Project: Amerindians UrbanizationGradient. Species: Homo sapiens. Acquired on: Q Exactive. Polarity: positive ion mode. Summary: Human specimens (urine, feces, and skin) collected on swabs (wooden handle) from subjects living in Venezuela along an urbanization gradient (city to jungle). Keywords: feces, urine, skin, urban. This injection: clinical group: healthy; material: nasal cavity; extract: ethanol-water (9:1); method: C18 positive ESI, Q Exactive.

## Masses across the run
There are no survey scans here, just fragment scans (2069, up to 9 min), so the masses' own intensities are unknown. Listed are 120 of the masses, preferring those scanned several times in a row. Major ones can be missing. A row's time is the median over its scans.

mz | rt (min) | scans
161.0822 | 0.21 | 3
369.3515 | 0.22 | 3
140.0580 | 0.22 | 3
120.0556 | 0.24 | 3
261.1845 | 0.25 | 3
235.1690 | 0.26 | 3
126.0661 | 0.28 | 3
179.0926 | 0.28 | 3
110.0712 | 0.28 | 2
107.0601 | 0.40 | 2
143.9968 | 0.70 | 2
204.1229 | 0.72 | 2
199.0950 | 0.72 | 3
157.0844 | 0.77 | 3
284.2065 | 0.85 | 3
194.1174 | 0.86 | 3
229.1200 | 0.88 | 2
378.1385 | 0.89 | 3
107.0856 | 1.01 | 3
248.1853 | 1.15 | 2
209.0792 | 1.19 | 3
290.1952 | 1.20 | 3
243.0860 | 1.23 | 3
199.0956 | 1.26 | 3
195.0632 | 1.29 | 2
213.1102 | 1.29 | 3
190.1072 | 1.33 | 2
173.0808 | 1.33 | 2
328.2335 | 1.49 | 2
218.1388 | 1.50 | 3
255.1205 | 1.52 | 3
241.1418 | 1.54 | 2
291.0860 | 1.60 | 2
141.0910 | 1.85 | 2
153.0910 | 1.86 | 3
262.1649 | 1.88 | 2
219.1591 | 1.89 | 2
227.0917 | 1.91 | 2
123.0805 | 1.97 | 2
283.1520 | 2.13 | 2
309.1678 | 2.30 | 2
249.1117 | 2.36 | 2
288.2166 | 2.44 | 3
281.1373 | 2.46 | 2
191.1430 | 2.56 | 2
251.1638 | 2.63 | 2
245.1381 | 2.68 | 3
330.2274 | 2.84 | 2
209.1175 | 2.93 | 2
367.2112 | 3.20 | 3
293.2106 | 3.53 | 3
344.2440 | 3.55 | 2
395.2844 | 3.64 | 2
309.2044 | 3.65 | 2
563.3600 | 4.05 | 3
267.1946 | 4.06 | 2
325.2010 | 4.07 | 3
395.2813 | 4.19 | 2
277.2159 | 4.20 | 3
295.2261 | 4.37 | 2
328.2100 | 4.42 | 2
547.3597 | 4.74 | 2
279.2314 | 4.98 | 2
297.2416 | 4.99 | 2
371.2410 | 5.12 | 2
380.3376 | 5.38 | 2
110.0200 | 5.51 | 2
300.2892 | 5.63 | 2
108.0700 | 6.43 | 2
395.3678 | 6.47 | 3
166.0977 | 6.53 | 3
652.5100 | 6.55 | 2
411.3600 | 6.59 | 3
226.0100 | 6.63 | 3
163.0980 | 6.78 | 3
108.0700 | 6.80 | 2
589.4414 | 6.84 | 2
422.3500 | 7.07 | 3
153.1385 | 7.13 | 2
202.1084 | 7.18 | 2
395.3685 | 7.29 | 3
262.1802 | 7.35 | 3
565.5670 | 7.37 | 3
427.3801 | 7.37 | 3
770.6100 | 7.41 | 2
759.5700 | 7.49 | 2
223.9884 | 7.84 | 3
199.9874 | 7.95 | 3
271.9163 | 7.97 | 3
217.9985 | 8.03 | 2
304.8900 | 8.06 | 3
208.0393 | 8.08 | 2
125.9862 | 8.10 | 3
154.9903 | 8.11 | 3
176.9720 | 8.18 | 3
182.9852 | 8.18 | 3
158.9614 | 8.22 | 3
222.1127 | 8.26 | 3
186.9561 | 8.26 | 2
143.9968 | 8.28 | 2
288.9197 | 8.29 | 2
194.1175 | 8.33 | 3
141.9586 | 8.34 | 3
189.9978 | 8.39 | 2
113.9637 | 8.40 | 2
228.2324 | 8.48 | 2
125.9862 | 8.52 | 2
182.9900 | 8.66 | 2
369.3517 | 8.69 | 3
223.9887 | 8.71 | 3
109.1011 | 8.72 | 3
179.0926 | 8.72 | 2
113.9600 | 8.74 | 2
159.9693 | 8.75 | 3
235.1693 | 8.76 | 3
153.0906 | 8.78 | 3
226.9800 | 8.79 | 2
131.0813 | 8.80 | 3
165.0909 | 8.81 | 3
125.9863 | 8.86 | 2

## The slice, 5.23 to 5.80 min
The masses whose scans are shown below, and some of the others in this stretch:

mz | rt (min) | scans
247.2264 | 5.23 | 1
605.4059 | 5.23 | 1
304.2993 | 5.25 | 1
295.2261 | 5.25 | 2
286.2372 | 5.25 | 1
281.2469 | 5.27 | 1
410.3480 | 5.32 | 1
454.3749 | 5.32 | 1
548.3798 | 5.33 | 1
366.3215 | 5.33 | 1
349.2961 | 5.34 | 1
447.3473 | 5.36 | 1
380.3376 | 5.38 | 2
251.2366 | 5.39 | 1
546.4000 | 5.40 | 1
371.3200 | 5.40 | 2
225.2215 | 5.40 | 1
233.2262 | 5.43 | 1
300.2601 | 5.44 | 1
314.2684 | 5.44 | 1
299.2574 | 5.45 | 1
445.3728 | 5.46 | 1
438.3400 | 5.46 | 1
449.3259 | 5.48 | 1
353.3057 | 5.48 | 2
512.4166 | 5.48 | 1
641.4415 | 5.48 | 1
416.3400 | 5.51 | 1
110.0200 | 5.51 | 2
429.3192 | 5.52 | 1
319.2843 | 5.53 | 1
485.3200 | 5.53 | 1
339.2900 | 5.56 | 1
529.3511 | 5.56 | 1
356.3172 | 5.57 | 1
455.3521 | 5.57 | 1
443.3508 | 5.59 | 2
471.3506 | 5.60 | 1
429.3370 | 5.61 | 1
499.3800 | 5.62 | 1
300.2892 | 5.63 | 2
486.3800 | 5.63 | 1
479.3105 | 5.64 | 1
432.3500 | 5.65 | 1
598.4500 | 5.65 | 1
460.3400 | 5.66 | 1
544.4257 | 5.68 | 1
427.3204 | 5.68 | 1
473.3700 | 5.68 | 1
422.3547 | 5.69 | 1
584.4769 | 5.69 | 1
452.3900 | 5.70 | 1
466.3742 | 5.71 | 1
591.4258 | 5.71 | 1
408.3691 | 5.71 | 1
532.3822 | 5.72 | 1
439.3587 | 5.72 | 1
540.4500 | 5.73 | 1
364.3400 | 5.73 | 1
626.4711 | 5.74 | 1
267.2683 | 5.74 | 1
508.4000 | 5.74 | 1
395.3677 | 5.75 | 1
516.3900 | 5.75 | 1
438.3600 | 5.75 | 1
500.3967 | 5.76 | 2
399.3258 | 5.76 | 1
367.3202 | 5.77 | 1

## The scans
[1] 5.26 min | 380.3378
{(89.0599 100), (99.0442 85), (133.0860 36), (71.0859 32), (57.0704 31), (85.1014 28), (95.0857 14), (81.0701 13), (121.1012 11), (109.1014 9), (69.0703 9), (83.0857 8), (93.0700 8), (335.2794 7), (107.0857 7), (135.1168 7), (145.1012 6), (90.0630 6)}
C20H46NO5+; most likely C20H42O5 as [M+NH4]+. No structure assigned. This scan alone may not settle the call.

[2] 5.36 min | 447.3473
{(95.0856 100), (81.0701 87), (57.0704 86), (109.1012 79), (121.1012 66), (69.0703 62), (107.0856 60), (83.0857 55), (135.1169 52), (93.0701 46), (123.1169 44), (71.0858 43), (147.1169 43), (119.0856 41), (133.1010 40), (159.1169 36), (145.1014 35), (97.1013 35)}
Fragments: 95.0856 C7H11+, 81.0701 C6H9+. Ion formula C28H47O4+; adduct and structure open.

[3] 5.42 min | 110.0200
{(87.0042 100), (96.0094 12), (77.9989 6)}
Likely inorganic or metal-containing ion. This scan alone may not settle the call.

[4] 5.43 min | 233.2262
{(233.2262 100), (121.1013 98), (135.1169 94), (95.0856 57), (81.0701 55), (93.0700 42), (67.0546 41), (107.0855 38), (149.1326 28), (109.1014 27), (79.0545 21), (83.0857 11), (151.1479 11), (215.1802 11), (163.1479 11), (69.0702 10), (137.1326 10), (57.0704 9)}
Assigned product ions: 135.1169 C10H15+, 95.0856 C7H11+, 81.0701 C6H9+. Ion formula C17H29+; adduct and structure open.
Chance of each structure for C17H30O [M+H-H2O]+:
  heptadeca-7,9,12-trien-6-ol, CCCCC=CCC=CC=CC(O)CCCCC, p=0.11
  C=CCCCCCC(O)C=CC=CCCCCC (in silico), p=0.04
  none of these, p=0.85

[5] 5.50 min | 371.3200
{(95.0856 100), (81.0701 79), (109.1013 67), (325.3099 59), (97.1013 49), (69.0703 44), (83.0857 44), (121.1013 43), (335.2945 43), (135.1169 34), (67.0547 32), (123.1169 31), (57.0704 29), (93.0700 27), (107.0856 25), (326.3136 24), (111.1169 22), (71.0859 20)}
Small ions: 109.1013 C8H13+, 97.1013 C7H13+, 95.0856 C7H11+, 81.0701 C6H9+, 69.0703 C5H9+. Formula: undetermined. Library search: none.

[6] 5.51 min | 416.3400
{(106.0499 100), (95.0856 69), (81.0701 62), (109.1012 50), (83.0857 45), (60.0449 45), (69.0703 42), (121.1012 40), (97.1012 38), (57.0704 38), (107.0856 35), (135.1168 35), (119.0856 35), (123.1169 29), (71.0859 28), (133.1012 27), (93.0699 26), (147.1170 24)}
C23H46NO5+; most likely C23H45NO5 as [M+H]+. No structure assigned. This scan alone may not settle the call.

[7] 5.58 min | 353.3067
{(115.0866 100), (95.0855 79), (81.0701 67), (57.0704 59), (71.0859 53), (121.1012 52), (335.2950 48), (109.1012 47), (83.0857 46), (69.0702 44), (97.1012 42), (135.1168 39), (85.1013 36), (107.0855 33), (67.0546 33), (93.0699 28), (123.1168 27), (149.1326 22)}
Small ions: 115.0866 C5H11N2O+, 95.0855 C7H11+, 81.0701 C6H9+, 71.0859 C5H11+, 57.0704 C4H9+. Formula: undetermined. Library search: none.

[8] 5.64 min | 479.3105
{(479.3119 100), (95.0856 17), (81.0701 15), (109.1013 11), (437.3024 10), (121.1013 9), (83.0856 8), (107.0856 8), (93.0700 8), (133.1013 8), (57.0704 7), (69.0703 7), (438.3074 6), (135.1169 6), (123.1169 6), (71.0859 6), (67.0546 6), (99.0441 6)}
Losses from the precursor: C2H2O to 437.3024. Small ions: 109.1013 C8H13+, 107.0856 C8H11+, 95.0856 C7H11+, 83.0856 C6H11+, 81.0701 C6H9+. Tentative formulas, best first: C26H43N2O6+, score 0.21. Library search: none.

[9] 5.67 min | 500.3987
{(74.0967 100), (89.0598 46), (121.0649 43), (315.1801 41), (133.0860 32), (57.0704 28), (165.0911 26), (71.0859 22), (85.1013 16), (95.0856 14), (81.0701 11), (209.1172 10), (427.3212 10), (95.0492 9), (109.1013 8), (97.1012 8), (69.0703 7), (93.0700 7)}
Small ions: 89.0598 C4H9O2+, 85.1013 C6H13+, 74.0967 C4H12N+, 71.0859 C5H11+, 57.0704 C4H9+. Formula: undetermined. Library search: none.

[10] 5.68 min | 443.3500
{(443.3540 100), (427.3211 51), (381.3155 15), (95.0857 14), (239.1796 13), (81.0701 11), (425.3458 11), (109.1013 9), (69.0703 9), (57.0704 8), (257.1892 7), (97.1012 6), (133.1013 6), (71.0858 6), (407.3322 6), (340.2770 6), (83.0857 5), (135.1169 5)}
Ion formula C29H47O3+; adduct and structure open. Likely class: Steroids and steroid derivatives. This scan alone may not settle the call.

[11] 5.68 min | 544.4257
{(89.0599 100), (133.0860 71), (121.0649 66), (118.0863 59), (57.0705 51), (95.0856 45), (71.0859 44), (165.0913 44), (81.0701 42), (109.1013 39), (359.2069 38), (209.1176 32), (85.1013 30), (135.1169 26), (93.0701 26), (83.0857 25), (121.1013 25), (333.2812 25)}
Small ions: 118.0863 C5H12NO2+, 95.0856 C7H11+, 89.0599 C4H9O2+, 71.0859 C5H11+, 57.0705 C4H9+. Formula: undetermined. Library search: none.

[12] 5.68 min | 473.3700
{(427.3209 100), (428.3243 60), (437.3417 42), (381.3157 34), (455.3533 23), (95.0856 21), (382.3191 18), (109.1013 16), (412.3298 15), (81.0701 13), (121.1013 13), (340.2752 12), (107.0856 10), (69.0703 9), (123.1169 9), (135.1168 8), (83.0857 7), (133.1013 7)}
Small ions: 109.1013 C8H13+, 107.0856 C8H11+, 95.0856 C7H11+, 81.0701 C6H9+, 69.0703 C5H9+. Formula: undetermined. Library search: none.

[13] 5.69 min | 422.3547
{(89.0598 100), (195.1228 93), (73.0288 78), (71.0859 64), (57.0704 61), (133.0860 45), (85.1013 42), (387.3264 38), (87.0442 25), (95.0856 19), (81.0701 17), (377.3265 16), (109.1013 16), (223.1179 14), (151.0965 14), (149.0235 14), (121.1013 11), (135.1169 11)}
Small ions: 89.0598 C4H9O2+, 85.1013 C6H13+, 73.0288 C3H5O2+, 71.0859 C5H11+, 57.0704 C4H9+. Formula: undetermined. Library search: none.

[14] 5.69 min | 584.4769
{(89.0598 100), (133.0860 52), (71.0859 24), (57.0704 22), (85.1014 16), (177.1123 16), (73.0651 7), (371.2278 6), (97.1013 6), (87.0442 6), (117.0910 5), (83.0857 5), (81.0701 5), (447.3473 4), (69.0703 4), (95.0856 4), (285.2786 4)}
[M+NH4]+ of C30H62O9; a weak lead is CCCCCCCCCCCCCCOCCOCCOCCOCCOCCOCCOCCOCCO or something close to it. Likely class: Organooxygen compounds.

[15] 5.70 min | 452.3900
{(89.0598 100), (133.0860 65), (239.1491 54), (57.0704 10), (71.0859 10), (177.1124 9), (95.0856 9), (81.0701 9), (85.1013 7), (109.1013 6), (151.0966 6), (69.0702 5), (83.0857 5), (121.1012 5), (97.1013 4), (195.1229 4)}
Small ions: 95.0856 C7H11+, 89.0598 C4H9O2+, 81.0701 C6H9+, 71.0859 C5H11+, 57.0704 C4H9+. Formula: undetermined. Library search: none.

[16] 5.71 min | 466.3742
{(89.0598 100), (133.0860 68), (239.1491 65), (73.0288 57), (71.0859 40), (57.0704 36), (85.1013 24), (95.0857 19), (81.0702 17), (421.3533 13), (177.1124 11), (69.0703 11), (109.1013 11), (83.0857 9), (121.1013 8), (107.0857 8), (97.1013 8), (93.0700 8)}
Losses from the precursor: CH3NO to 421.3533. C24H52NO7+; most likely C24H48O7 as [M+NH4]+. No structure assigned. Likely class: Carboxylic acids and derivatives. This scan alone may not settle the call.
Chance of each structure for C24H48O7 [M+NH4]+:
  CCCCCCCCCCCCCC(=O)OCCOCCOCCOCCOCCO, p=0.06
  CCCCCCCCCCCCCOCCOCCOCCOCCOCCOC=O (in silico), p=0.05
  CCCCCCCCCCCCOCCOCCOCCOCCOCCOC(C)=O, p=0.03
  none of these, p=0.86

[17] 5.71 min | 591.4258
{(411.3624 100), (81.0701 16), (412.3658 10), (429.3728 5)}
Losses from the precursor: C6H12O6 to 411.3624. Assigned ions: 411.3624 C29H47O+, 81.0701 C6H9+. [M+H]+ of C35H58O7; a weak lead is CCC(CCC(C)C1CCC2C3C(=O)C=C4CC(OC5OC(CO)C(O)C(O)C5O)CCC4(C)C3CCC12C)C(C)C or something close to it. Likely class: Steroids and steroid derivatives.

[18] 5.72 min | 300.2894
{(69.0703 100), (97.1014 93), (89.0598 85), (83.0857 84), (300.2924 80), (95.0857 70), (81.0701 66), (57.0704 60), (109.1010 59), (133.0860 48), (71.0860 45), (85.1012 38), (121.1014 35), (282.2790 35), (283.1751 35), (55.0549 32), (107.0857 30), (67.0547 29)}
Losses from the precursor: H2O to 282.2790. Small ions: 97.1014 C7H13+, 95.0857 C7H11+, 89.0598 C4H9O2+, 83.0857 C6H11+, 69.0703 C5H9+. Formula: undetermined. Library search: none.

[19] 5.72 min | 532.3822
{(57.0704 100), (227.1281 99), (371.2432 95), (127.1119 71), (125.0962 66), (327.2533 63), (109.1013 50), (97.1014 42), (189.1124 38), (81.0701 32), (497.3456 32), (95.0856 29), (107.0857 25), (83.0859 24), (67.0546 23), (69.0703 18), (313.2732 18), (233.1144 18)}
Losses from the precursor: H2O + NH3 to 497.3456. Tentative composition C28H54NO8+.

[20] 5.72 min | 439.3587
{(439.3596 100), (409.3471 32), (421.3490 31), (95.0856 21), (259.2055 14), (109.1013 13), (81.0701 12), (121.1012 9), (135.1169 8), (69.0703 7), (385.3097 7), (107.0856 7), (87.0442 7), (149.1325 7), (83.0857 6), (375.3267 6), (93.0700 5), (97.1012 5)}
Losses from the precursor: H2O to 421.3490, CH2O to 409.3471. Tentative composition C30H47O2+. This scan alone may not settle the call.

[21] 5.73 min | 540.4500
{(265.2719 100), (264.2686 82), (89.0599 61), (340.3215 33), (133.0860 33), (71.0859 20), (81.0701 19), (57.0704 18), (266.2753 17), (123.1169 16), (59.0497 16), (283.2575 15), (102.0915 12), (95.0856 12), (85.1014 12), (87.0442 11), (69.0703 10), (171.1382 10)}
Tentative composition C28H62NO8+. Likely class: Organooxygen compounds. This scan alone may not settle the call.

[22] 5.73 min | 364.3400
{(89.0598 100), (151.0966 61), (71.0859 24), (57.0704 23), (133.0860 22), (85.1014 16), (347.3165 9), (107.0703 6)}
Assigned product ions: 347.3165 C20H43O4+, 151.0966 C6H15O4+, 107.0703 C4H11O3+, 85.1014 C6H13+, 71.0859 C5H11+, 57.0704 C4H9+. [M+NH4]+ of C20H42O4; a weak lead is 2-[2-(2-tetradecoxyethoxy)ethoxy]ethanol, CCCCCCCCCCCCCCOCCOCCOCCO or something close to it. Likely class: Organooxygen compounds.

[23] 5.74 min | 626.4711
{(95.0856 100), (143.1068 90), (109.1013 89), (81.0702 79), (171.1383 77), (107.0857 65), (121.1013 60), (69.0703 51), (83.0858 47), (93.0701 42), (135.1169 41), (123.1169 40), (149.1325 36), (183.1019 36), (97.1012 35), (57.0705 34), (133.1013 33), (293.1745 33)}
Small ions: 109.1013 C8H13+, 107.0857 C8H11+, 95.0856 C7H11+, 81.0702 C6H9+, 69.0703 C5H9+. Formula: undetermined. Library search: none.

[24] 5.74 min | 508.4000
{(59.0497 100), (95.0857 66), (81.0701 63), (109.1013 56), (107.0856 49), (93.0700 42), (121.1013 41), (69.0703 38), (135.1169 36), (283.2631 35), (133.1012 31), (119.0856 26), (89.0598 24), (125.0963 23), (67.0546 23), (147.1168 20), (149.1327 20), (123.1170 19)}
Peaks explained: 109.1013 C8H13+, 107.0856 C8H11+, 95.0857 C7H11+, 93.0700 C7H9+, 81.0701 C6H9+, 59.0497 C3H7O+. C30H54NO5+; most likely C30H50O5 as [M+NH4]+. No structure assigned.

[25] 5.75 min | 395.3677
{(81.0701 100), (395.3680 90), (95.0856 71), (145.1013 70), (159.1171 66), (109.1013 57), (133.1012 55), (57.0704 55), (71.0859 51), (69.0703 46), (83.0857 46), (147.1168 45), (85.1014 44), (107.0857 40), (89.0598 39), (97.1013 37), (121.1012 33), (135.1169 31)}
Fragments: 145.1013 C11H13+, 95.0856 C7H11+, 81.0701 C6H9+. C29H47+; most likely C29H50O2 as [M+H-2H2O]+. No structure assigned. Likely class: Steroids and steroid derivatives.

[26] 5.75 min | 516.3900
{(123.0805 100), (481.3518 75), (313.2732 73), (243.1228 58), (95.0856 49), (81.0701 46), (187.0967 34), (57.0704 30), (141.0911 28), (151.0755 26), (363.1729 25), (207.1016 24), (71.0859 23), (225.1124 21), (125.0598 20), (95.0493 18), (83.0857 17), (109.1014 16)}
Losses from the precursor: H2O + NH3 to 481.3518. Peaks explained: 481.3518 C28H49O6+, 313.2732 C19H37O3+, 243.1228 C12H19O5+, 95.0856 C7H11+. Tentative composition C28H54NO7+.

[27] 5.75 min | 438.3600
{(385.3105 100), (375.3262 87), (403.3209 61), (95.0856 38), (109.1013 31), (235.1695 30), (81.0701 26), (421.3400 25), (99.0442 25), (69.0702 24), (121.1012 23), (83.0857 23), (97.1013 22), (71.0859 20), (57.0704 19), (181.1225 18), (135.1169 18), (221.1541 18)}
C26H48NO4+; most likely C26H44O4 as [M+NH4]+. No structure assigned. This scan alone may not settle the call.

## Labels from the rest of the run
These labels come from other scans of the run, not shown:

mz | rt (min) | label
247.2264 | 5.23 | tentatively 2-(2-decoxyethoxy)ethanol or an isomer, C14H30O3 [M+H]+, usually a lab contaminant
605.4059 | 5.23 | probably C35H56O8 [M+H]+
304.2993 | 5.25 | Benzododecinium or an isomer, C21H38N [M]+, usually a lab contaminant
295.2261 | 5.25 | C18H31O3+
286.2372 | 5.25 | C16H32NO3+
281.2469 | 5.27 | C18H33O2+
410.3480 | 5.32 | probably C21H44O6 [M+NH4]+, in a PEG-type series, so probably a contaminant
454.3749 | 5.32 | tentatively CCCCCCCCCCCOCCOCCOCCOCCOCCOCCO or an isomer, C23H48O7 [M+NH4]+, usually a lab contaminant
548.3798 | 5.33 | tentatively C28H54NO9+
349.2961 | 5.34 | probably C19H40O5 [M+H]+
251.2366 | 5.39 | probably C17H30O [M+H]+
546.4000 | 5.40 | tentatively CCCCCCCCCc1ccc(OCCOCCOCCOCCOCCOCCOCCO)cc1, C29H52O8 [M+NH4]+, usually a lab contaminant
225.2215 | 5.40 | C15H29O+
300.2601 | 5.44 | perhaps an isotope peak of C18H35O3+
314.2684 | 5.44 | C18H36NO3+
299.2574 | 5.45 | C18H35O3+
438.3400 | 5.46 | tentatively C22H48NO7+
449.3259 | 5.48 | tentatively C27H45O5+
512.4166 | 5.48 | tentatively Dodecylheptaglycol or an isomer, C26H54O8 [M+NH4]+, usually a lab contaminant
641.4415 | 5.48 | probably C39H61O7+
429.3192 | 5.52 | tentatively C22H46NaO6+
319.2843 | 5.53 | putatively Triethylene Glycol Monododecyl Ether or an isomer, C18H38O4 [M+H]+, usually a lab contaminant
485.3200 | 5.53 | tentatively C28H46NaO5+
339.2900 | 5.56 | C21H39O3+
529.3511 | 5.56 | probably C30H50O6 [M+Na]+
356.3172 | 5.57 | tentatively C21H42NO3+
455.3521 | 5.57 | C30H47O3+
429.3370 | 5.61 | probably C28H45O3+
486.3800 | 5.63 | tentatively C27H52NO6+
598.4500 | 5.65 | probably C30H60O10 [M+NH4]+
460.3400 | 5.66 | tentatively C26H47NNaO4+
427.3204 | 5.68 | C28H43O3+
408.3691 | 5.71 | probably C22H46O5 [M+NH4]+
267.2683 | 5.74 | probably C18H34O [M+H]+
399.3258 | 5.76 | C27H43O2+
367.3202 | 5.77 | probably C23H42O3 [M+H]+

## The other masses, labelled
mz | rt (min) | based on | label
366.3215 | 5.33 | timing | probably [M+NH4]+ of the molecule that gives 349.2961 (C19H40O5)
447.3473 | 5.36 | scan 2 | C28H47O4+
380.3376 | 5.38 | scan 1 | probably C20H42O5 [M+NH4]+
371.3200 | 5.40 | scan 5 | unknown
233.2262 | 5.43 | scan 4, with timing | probably [M+H-H2O]+ of the molecule that gives 251.2366 (C17H30O)
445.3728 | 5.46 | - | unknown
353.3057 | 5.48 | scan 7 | unknown
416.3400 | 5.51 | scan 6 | probably C23H45NO5 [M+H]+
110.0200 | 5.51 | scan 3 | probably an inorganic or metal-containing ion
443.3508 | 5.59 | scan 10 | probably C29H47O3+
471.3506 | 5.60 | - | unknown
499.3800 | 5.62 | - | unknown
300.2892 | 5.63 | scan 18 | unknown
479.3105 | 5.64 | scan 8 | unknown
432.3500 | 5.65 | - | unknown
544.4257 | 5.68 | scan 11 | unknown
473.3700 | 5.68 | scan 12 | unknown
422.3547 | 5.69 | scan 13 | unknown
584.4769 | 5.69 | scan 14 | tentatively CCCCCCCCCCCCCCOCCOCCOCCOCCOCCOCCOCCOCCO or an isomer, C30H62O9 [M+NH4]+, usually a lab contaminant
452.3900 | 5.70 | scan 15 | unknown
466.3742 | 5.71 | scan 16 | probably C24H48O7 [M+NH4]+
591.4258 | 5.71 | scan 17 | tentatively CCC(CCC(C)C1CCC2C3C(=O)C=C4CC(OC5OC(CO)C(O)C(O)C5O)CCC4(C)C3CCC12C)C(C)C or an isomer, C35H58O7 [M+H]+
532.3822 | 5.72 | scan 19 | tentatively C28H54NO8+
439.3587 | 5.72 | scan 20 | tentatively C30H47O2+
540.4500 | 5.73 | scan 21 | tentatively C28H62NO8+
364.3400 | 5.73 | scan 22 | tentatively 2-[2-(2-tetradecoxyethoxy)ethoxy]ethanol or an isomer, C20H42O4 [M+NH4]+, usually a lab contaminant
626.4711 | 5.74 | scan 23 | unknown
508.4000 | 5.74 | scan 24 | probably C30H50O5 [M+NH4]+
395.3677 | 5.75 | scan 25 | probably C29H50O2 [M+H-2H2O]+
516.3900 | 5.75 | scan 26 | tentatively C28H54NO7+
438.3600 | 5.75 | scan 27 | probably C26H44O4 [M+NH4]+
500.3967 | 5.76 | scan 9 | unknown

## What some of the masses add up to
- At 5.34 min, 2 masses probably come from one molecule, C19H40O5: 349.2961 [M+H]+ and 366.3215 [M+NH4]+.
- At 5.39 min, 2 masses probably come from one molecule, C17H30O: 251.2366 [M+H]+ and 233.2262 [M+H-H2O]+.